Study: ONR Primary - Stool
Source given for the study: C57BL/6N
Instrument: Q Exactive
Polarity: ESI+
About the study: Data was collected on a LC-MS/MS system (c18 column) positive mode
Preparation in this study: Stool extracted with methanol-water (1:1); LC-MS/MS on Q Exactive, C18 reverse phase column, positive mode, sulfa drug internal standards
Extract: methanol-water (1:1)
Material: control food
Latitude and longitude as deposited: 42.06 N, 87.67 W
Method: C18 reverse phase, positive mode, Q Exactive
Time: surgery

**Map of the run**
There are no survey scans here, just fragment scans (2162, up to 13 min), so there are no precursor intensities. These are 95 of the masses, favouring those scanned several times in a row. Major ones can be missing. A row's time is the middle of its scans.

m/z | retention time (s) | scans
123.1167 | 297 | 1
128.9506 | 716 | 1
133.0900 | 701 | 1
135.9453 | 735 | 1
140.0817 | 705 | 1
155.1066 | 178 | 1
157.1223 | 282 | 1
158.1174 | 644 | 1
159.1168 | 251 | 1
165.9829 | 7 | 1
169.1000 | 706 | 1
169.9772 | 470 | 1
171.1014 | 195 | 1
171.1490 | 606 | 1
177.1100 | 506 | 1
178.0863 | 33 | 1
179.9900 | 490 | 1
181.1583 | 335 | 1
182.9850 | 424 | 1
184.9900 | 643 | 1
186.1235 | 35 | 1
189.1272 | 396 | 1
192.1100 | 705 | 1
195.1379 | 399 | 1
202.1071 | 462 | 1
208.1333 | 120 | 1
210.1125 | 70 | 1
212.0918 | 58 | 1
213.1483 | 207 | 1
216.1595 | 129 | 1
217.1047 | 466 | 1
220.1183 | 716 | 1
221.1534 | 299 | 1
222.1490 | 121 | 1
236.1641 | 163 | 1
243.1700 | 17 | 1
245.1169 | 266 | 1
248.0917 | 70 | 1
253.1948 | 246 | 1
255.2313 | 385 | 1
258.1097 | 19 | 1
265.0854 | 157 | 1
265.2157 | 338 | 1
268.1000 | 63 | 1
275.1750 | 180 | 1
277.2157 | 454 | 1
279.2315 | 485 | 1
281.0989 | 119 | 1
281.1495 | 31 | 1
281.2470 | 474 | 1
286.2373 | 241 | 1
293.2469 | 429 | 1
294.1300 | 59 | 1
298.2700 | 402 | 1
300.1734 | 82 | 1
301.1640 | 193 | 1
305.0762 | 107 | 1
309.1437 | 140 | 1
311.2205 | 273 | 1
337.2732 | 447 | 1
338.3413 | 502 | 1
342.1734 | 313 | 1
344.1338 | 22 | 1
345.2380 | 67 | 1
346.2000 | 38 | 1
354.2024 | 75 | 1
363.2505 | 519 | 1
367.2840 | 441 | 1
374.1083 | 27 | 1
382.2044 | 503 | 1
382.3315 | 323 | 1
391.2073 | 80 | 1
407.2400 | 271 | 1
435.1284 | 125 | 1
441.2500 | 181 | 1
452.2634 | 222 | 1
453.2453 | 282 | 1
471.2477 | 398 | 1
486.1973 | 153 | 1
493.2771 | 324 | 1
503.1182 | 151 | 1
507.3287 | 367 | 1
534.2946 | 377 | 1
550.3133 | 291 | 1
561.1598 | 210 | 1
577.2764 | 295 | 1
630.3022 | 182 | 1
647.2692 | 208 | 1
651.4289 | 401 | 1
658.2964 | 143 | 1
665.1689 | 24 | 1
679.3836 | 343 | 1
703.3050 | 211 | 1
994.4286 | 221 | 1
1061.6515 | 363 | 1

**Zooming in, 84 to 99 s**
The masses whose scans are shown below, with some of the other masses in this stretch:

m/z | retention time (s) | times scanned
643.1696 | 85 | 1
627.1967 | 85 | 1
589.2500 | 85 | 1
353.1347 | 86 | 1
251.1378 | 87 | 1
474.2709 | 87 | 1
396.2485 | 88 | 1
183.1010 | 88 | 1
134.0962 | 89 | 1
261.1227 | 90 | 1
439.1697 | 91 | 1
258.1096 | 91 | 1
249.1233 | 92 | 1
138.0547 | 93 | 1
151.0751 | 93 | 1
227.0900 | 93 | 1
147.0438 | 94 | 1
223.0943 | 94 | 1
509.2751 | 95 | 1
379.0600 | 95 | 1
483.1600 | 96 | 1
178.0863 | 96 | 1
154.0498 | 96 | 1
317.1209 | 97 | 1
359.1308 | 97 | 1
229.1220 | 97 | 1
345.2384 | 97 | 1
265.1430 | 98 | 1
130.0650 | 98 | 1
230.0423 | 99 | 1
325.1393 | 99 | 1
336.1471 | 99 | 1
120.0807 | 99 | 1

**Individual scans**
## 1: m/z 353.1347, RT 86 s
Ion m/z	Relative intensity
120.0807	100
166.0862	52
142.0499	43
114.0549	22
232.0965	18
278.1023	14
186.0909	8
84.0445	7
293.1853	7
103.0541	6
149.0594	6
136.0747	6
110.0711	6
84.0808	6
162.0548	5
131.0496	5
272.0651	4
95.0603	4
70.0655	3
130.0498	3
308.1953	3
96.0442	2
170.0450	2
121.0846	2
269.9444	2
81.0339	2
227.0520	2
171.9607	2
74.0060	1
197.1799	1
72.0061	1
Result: C16H21N2O7+; most likely C16H20N2O7 as [M+H]+. No structure assigned. Confidence 0.98. Class: Carboxylic acids and derivatives.
Peaks: 278.1023 = C14H16NO5+; 232.0965 = C13H14NO3+; 186.0909 = C12H12NO+; 166.0862 = C9H12NO2+; 162.0548 = C9H8NO2+; 149.0594 = C9H9O2+; 142.0499 = C6H8NO3+; 136.0747 = C8H10NO+; 131.0496 = C9H7O+; 120.0807 = C8H10N+; 114.0549 = C5H8NO2+; 103.0541 = C8H7+; 84.0808 = C5H10N+; 84.0445 = C4H6NO+
Possible structures for C16H20N2O7 [M+H]+ (probability): 0.13 O=C(O)CNC(CCC(=O)NC(Cc1ccccc1)C(=O)O)C(=O)O (in silico); 0.05 O=C(O)CNC(=O)CCC(NC(Cc1ccccc1)C(=O)O)C(=O)O (in silico); 0.82 other

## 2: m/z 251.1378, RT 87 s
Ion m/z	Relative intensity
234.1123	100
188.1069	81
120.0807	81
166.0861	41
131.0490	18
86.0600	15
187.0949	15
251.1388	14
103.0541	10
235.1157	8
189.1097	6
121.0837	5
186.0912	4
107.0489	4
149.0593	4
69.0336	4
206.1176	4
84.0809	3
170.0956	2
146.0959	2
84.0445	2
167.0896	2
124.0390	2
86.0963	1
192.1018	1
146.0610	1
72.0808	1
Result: C13H19N2O3+; most likely C13H18N2O3 as [M+H]+. No structure assigned. Confidence 0.94. Class: Carboxylic acids and derivatives.
Peaks: 251.1388 = C13H19N2O3+ (precursor); 234.1123 = C13H16NO3+; 188.1069 = C12H14NO+; 186.0912 = C12H12NO+; 166.0861 = C9H12NO2+; 131.0490 = C9H7O+; 120.0807 = C8H10N+; 107.0489 = C7H7O+; 103.0541 = C8H7+; 86.0600 = C4H8NO+
Possible structures for C13H18N2O3 [M+H]+ (probability): 0.21 2-(4-aminobutanoylamino)-3-phenylpropanoic acid, NCCCC(=O)NC(Cc1ccccc1)C(=O)O (in silico); 0.79 other

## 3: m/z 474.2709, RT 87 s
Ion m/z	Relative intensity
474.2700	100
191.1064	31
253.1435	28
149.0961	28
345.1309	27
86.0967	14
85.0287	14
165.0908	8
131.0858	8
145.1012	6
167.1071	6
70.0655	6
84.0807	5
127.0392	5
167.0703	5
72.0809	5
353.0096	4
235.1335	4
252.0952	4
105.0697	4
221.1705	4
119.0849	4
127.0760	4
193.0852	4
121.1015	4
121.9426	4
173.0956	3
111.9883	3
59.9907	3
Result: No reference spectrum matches. Formula: undetermined. Fragments with one fitting formula: 167.1071 C10H15O2+, 149.0961 C10H13O+, 145.1012 C11H13+, 131.0858 C10H11+, 127.0392 C6H7O3+, 121.1015 C9H13+, 119.0849 C9H11+, 105.0697 C8H9+, 86.0967 C5H12N+, 85.0287 C4H5O2+, 84.0807 C5H10N+, 72.0809 C4H10N+, 70.0655 C4H8N+. Possible markers: 86.0967 (leucine or isoleucine immonium), 84.0807 (lysine or pipecolate immonium), 70.0655 (proline immonium).

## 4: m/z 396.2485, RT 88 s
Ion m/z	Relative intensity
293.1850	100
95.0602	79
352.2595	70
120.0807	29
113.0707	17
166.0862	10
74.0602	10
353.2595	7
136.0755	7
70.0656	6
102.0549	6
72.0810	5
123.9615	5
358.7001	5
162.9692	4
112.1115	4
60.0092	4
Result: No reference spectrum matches. Candidate ion formulas, none certain: C20H34N3O5+, score 0.78. Top candidate: [M+H]+ of C20H33N3O5. Assuming C20H34N3O5+: peaks explained: 352.2595 C19H34N3O3+, 293.1850 C16H25N2O3+, 166.0862 C9H12NO2+, 136.0755 C8H10NO+, 120.0807 C8H10N+, 113.0707 C5H9N2O+, 112.1115 C7H14N+, 102.0549 C4H8NO2+, 95.0602 C5H7N2+, 74.0602 C3H8NO+, 72.0810 C4H10N+, 70.0656 C4H8N+. Losses from the precursor: CO2 to 352.2595.

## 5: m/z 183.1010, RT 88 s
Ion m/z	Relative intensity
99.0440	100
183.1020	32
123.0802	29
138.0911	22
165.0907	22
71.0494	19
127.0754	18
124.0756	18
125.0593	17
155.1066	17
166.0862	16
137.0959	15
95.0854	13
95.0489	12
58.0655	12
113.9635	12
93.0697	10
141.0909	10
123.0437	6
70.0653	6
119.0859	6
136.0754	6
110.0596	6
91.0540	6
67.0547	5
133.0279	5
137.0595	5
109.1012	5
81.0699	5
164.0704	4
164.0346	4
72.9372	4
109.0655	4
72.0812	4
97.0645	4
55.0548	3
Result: Composition C10H15O3+; not identified further. Confidence 1.00.
Peaks: 183.1020 = C10H15O3+ (precursor); 165.0907 = C10H13O2+; 155.1066 = C9H15O2+; 141.0909 = C8H13O2+; 137.0959 = C9H13O+; 137.0595 = C8H9O2+; 127.0754 = C7H11O2+; 125.0593 = C7H9O2+; 123.0802 = C8H11O+; 123.0437 = C7H7O2+; 119.0859 = C9H11+; 109.1012 = C8H13+; 109.0655 = C7H9O+; 99.0440 = C5H7O2+; 95.0854 = C7H11+; 95.0489 = C6H7O+; 93.0697 = C7H9+; 91.0540 = C7H7+; 81.0699 = C6H9+; 71.0494 = C4H7O+; 67.0547 = C5H7+

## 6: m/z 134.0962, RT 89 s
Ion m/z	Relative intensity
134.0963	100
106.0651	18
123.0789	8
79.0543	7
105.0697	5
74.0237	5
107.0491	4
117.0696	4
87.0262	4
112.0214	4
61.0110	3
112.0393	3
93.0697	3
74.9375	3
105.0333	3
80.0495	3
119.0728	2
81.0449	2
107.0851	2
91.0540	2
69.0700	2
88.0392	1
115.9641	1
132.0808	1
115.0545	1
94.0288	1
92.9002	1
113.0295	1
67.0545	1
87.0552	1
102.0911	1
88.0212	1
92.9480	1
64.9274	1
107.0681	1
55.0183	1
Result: Composition C9H12N+; not identified further. Confidence 0.96.
Peaks: 134.0963 = C9H12N+ (precursor); 119.0728 = C8H9N+•; 117.0696 = C9H9+; 107.0851 = C8H11+; 106.0651 = C7H8N+; 105.0697 = C8H9+; 93.0697 = C7H9+; 91.0540 = C7H7+; 80.0495 = C5H6N+; 79.0543 = C6H7+; 69.0700 = C5H9+; 67.0545 = C5H7+
Possible structures for C9H11N [M+H]+ (probability): 0.15 1,2,3,4-Tetrahydroquinoline, c1ccc2c(c1)CCCN2; 0.85 other

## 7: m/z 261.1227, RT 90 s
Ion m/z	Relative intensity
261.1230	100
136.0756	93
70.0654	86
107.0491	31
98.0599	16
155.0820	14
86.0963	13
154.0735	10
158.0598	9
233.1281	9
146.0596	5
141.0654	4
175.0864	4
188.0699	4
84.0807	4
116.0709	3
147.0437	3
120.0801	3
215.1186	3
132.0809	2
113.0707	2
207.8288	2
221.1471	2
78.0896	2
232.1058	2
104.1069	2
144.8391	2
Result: Neutral formula C14H16N2O3 ([M+H]+); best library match cyclo(tyrosyl-prolyl), SMILES O=C1C(Cc2ccc(O)cc2)N=C(O)C2CCCN12. Class: Organic acids and derivatives > Carboxylic acids and derivatives.
Peaks: 261.1230 = C14H17N2O3+ (precursor); 233.1281 = C13H17N2O2+; 155.0820 = C7H11N2O2+ (piece *C1N=C(O)C2CCCN2C1=O); 154.0735 = C7H10N2O2+•; 147.0437 = C9H7O2+; 136.0756 = C8H10NO+ tyrosine immonium; 113.0707 = C5H9N2O+; 107.0491 = C7H7O+ hydroxybenzyl; 98.0599 = C5H8NO+; 70.0654 = C4H8N+ pyrrolinium (proline/pyrrolidine immonium)

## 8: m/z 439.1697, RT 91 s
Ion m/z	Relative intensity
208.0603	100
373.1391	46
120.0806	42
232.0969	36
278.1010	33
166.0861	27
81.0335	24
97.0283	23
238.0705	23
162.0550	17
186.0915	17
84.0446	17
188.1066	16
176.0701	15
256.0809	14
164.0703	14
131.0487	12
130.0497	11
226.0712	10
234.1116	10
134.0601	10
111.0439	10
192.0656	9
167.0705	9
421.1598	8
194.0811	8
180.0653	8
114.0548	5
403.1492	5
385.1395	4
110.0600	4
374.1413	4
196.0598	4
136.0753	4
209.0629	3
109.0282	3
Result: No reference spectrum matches. Candidate ion formulas, none certain: C20H27N2O9+, score 0.52. Top candidate: [M+H]+ of C20H26N2O9. Assuming C20H27N2O9+: fragment formulas: 421.1598 C20H25N2O8+, 403.1492 C20H23N2O7+, 385.1395 C20H21N2O6+, 373.1391 C19H21N2O6+, 278.1010 C14H16NO5+, 256.0809 C11H14NO6+, 238.0705 C11H12NO5+, 234.1116 C13H16NO3+, 232.0969 C13H14NO3+, 226.0712 C10H12NO5+, 208.0603 C10H10NO4+, 194.0811 C10H12NO3+, 192.0656 C10H10NO3+, 188.1066 C12H14NO+, 186.0915 C12H12NO+, 180.0653 C9H10NO3+, 176.0701 C10H10NO2+, 167.0705 C9H11O3+, 166.0861 C9H12NO2+, 164.0703 C9H10NO2+, 162.0550 C9H8NO2+, 134.0601 C8H8NO+, 131.0487 C9H7O+, 130.0497 C5H8NO3+, 120.0806 C8H10N+, 114.0548 C5H8NO2+, 111.0439 C6H7O2+, 110.0600 C6H8NO+, 97.0283 C5H5O2+, 84.0446 C4H6NO+, 81.0335 C5H5O+.

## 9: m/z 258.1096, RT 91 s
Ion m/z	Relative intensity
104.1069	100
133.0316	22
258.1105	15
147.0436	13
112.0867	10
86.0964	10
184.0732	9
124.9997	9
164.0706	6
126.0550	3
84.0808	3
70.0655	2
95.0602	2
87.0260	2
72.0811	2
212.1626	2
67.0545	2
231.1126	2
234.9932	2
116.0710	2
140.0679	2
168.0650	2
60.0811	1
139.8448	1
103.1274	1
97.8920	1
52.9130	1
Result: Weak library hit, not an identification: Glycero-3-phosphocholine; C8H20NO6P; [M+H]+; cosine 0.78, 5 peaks. Candidate ion formulas, none certain: C8H21NO6P+, score 0.17. Fragments with one fitting formula: 112.0867 C5H10N3+, 104.1069 C5H14NO+, 86.0964 C5H12N+. Possible markers: 104.1069 (choline).

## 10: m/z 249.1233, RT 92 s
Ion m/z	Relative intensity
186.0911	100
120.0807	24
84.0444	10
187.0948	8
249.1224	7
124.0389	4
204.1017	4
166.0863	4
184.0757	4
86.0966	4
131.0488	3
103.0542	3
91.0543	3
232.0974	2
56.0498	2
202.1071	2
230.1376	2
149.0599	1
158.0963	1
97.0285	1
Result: Ion C13H17N2O3+; neutral C13H16N2O3, RDBE 7; structure open.
Peaks: 249.1224 = C13H17N2O3+ (precursor); 204.1017 = C12H14NO2+; 186.0911 = C12H12NO+; 124.0389 = C6H6NO2+; 120.0807 = C8H10N+; 84.0444 = C4H6NO+

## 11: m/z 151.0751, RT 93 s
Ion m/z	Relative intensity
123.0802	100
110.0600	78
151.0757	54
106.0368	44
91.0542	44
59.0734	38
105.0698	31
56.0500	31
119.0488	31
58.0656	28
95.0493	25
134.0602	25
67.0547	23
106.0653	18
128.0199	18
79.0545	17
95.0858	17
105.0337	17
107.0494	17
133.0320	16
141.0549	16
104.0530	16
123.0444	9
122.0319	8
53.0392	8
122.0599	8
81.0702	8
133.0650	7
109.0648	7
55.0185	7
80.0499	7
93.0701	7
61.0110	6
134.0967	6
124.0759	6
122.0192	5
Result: Composition C9H11O2+; not identified further.

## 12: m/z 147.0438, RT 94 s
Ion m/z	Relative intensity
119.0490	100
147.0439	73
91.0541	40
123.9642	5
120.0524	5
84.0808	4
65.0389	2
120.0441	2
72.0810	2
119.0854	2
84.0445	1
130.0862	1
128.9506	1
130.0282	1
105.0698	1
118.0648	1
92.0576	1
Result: Composition C9H7O2+; not identified further. This scan alone may not settle the call. Confidence 0.98.
Peaks: 147.0439 = C9H7O2+ (precursor); 119.0490 = C8H7O+; 91.0541 = C7H7+

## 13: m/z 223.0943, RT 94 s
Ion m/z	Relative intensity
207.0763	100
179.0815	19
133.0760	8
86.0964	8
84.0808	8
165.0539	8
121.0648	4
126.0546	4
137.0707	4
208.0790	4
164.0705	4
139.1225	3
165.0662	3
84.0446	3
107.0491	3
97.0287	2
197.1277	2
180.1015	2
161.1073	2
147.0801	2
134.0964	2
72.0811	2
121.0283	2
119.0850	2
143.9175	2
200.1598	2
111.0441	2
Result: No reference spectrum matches. Formula: undetermined. Fragments with one fitting formula: 133.0760 C8H9N2+, 86.0964 C5H12N+, 84.0808 C5H10N+.

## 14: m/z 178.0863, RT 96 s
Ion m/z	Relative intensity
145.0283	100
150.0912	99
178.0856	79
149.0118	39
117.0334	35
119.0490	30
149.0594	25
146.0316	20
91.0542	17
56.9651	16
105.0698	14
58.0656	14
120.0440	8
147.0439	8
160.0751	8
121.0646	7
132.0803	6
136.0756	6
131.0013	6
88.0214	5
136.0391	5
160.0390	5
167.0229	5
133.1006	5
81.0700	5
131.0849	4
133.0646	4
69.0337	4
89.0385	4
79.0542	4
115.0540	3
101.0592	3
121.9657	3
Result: Composition C10H12NO2+; not identified further. Confidence 0.93.
Peaks: 178.0856 = C10H12NO2+ (precursor); 160.0751 = C10H10NO+; 150.0912 = C9H12NO+; 149.0594 = C9H9O2+; 147.0439 = C9H7O2+; 136.0756 = C8H10NO+; 136.0391 = C7H6NO2+; 133.0646 = C9H9O+; 132.0803 = C9H10N+; 121.0646 = C8H9O+; 120.0440 = C7H6NO+; 119.0490 = C8H7O+; 117.0334 = C8H5O+; 105.0698 = C8H9+; 91.0542 = C7H7+; 81.0700 = C6H9+; 69.0337 = C4H5O+; 58.0656 = C3H8N+

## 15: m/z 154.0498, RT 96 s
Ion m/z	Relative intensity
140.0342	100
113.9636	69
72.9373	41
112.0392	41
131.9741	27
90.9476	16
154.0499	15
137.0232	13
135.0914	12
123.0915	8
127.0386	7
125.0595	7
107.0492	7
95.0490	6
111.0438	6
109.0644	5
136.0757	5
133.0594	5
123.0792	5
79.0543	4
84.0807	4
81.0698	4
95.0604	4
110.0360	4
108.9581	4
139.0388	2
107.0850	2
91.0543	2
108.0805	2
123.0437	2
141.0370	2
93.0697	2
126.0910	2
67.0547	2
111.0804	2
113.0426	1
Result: C7H8NO3+; most likely C7H7NO3 as [M+H]+. No structure assigned.

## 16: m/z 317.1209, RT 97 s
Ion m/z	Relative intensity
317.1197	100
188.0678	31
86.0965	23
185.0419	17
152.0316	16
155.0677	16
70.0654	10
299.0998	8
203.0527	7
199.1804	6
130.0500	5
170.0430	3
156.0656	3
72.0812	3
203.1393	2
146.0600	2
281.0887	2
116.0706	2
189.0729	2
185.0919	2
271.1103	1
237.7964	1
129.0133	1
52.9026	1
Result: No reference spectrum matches. Formula: undetermined. Losses from the precursor: C6H10O5 to 155.0677. Fragments with one fitting formula: 156.0656 C7H10NO3+, 130.0500 C5H8NO3+, 116.0706 C5H10NO2+, 86.0965 C5H12N+, 72.0812 C4H10N+, 70.0654 C4H8N+. Possible markers: 86.0965 (leucine or isoleucine immonium), 70.0654 (proline immonium).

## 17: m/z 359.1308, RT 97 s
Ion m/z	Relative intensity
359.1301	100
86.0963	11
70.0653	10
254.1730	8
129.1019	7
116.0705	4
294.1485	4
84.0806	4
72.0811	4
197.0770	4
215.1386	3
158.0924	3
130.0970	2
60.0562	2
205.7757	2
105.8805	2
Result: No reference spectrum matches. Formula: undetermined. Fragments with one fitting formula: 158.0924 C6H12N3O2+, 130.0970 C5H12N3O+, 116.0705 C5H10NO2+, 86.0963 C5H12N+, 84.0806 C5H10N+, 72.0811 C4H10N+, 70.0653 C4H8N+. Possible markers: 86.0963 (leucine or isoleucine immonium), 84.0806 (lysine or pipecolate immonium), 70.0653 (proline immonium).

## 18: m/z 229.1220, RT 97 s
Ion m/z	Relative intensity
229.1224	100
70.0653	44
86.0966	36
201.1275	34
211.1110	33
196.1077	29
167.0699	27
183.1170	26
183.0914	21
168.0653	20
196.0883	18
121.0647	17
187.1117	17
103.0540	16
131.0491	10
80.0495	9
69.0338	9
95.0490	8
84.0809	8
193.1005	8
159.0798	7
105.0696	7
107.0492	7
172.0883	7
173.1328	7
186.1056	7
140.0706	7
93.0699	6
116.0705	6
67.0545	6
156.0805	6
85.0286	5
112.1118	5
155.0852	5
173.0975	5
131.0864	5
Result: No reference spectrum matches. Formula: undetermined. Losses from the precursor: H2O to 211.1110, CO to 201.1275, C2H2O to 187.1117, CH2O2 to 183.1170. Fragments with one fitting formula: 173.1328 C13H17+, 156.0805 C11H10N+, 155.0852 C12H11+, 121.0647 C8H9O+, 112.1118 C7H14N+, 107.0492 C7H7O+, 105.0696 C8H9+, 103.0540 C8H7+, 95.0490 C6H7O+, 93.0699 C7H9+, 86.0966 C5H12N+, 85.0286 C4H5O2+, 84.0809 C5H10N+, 80.0495 C5H6N+, 70.0653 C4H8N+, 69.0338 C4H5O+, 67.0545 C5H7+. Possible markers: 86.0966 (leucine or isoleucine immonium), 84.0809 (lysine or pipecolate immonium), 70.0653 (proline immonium).

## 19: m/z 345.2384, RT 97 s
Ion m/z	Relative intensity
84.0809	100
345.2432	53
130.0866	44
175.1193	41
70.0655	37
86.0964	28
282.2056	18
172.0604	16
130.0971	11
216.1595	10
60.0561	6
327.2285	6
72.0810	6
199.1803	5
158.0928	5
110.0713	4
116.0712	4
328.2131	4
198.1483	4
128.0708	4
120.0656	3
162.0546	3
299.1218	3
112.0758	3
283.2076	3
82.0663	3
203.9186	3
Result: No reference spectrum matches. Formula: undetermined. Fragments with one fitting formula: 172.0604 C7H10NO4+, 130.0971 C5H12N3O+, 130.0866 C6H12NO2+, 86.0964 C5H12N+, 84.0809 C5H10N+, 72.0810 C4H10N+, 70.0655 C4H8N+. Possible markers: 86.0964 (leucine or isoleucine immonium), 84.0809 (lysine or pipecolate immonium), 70.0655 (proline immonium).

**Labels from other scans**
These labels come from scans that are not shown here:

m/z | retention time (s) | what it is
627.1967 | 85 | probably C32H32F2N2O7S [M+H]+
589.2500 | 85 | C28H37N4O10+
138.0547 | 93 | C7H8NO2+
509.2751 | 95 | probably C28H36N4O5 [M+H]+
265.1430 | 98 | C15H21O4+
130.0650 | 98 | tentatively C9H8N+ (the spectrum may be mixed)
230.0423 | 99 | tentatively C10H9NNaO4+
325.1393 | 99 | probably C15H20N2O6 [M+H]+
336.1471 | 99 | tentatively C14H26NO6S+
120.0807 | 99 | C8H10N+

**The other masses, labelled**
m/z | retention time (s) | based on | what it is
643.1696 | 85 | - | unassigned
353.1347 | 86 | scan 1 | probably C16H20N2O7 [M+H]+
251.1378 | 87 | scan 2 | probably C13H18N2O3 [M+H]+
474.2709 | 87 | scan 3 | unassigned
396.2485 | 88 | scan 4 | unassigned
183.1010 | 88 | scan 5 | C10H15O3+
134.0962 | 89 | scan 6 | C9H12N+
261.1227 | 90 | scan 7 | putatively cyclo(tyrosyl-prolyl), C14H16N2O3 [M+H]+
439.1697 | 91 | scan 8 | unassigned
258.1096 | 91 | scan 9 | unassigned
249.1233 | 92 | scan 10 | C13H17N2O3+
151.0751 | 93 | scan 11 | probably C9H11O2+
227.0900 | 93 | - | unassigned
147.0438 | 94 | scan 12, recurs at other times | probably C9H7O2+ (perhaps background, or a peak's tail)
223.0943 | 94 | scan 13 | unassigned
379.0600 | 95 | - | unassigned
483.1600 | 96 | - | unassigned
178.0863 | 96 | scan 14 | C10H12NO2+
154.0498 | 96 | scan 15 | probably C7H7NO3 [M+H]+
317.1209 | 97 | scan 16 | unassigned
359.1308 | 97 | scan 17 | unassigned
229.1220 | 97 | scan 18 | unassigned
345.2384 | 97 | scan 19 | unassigned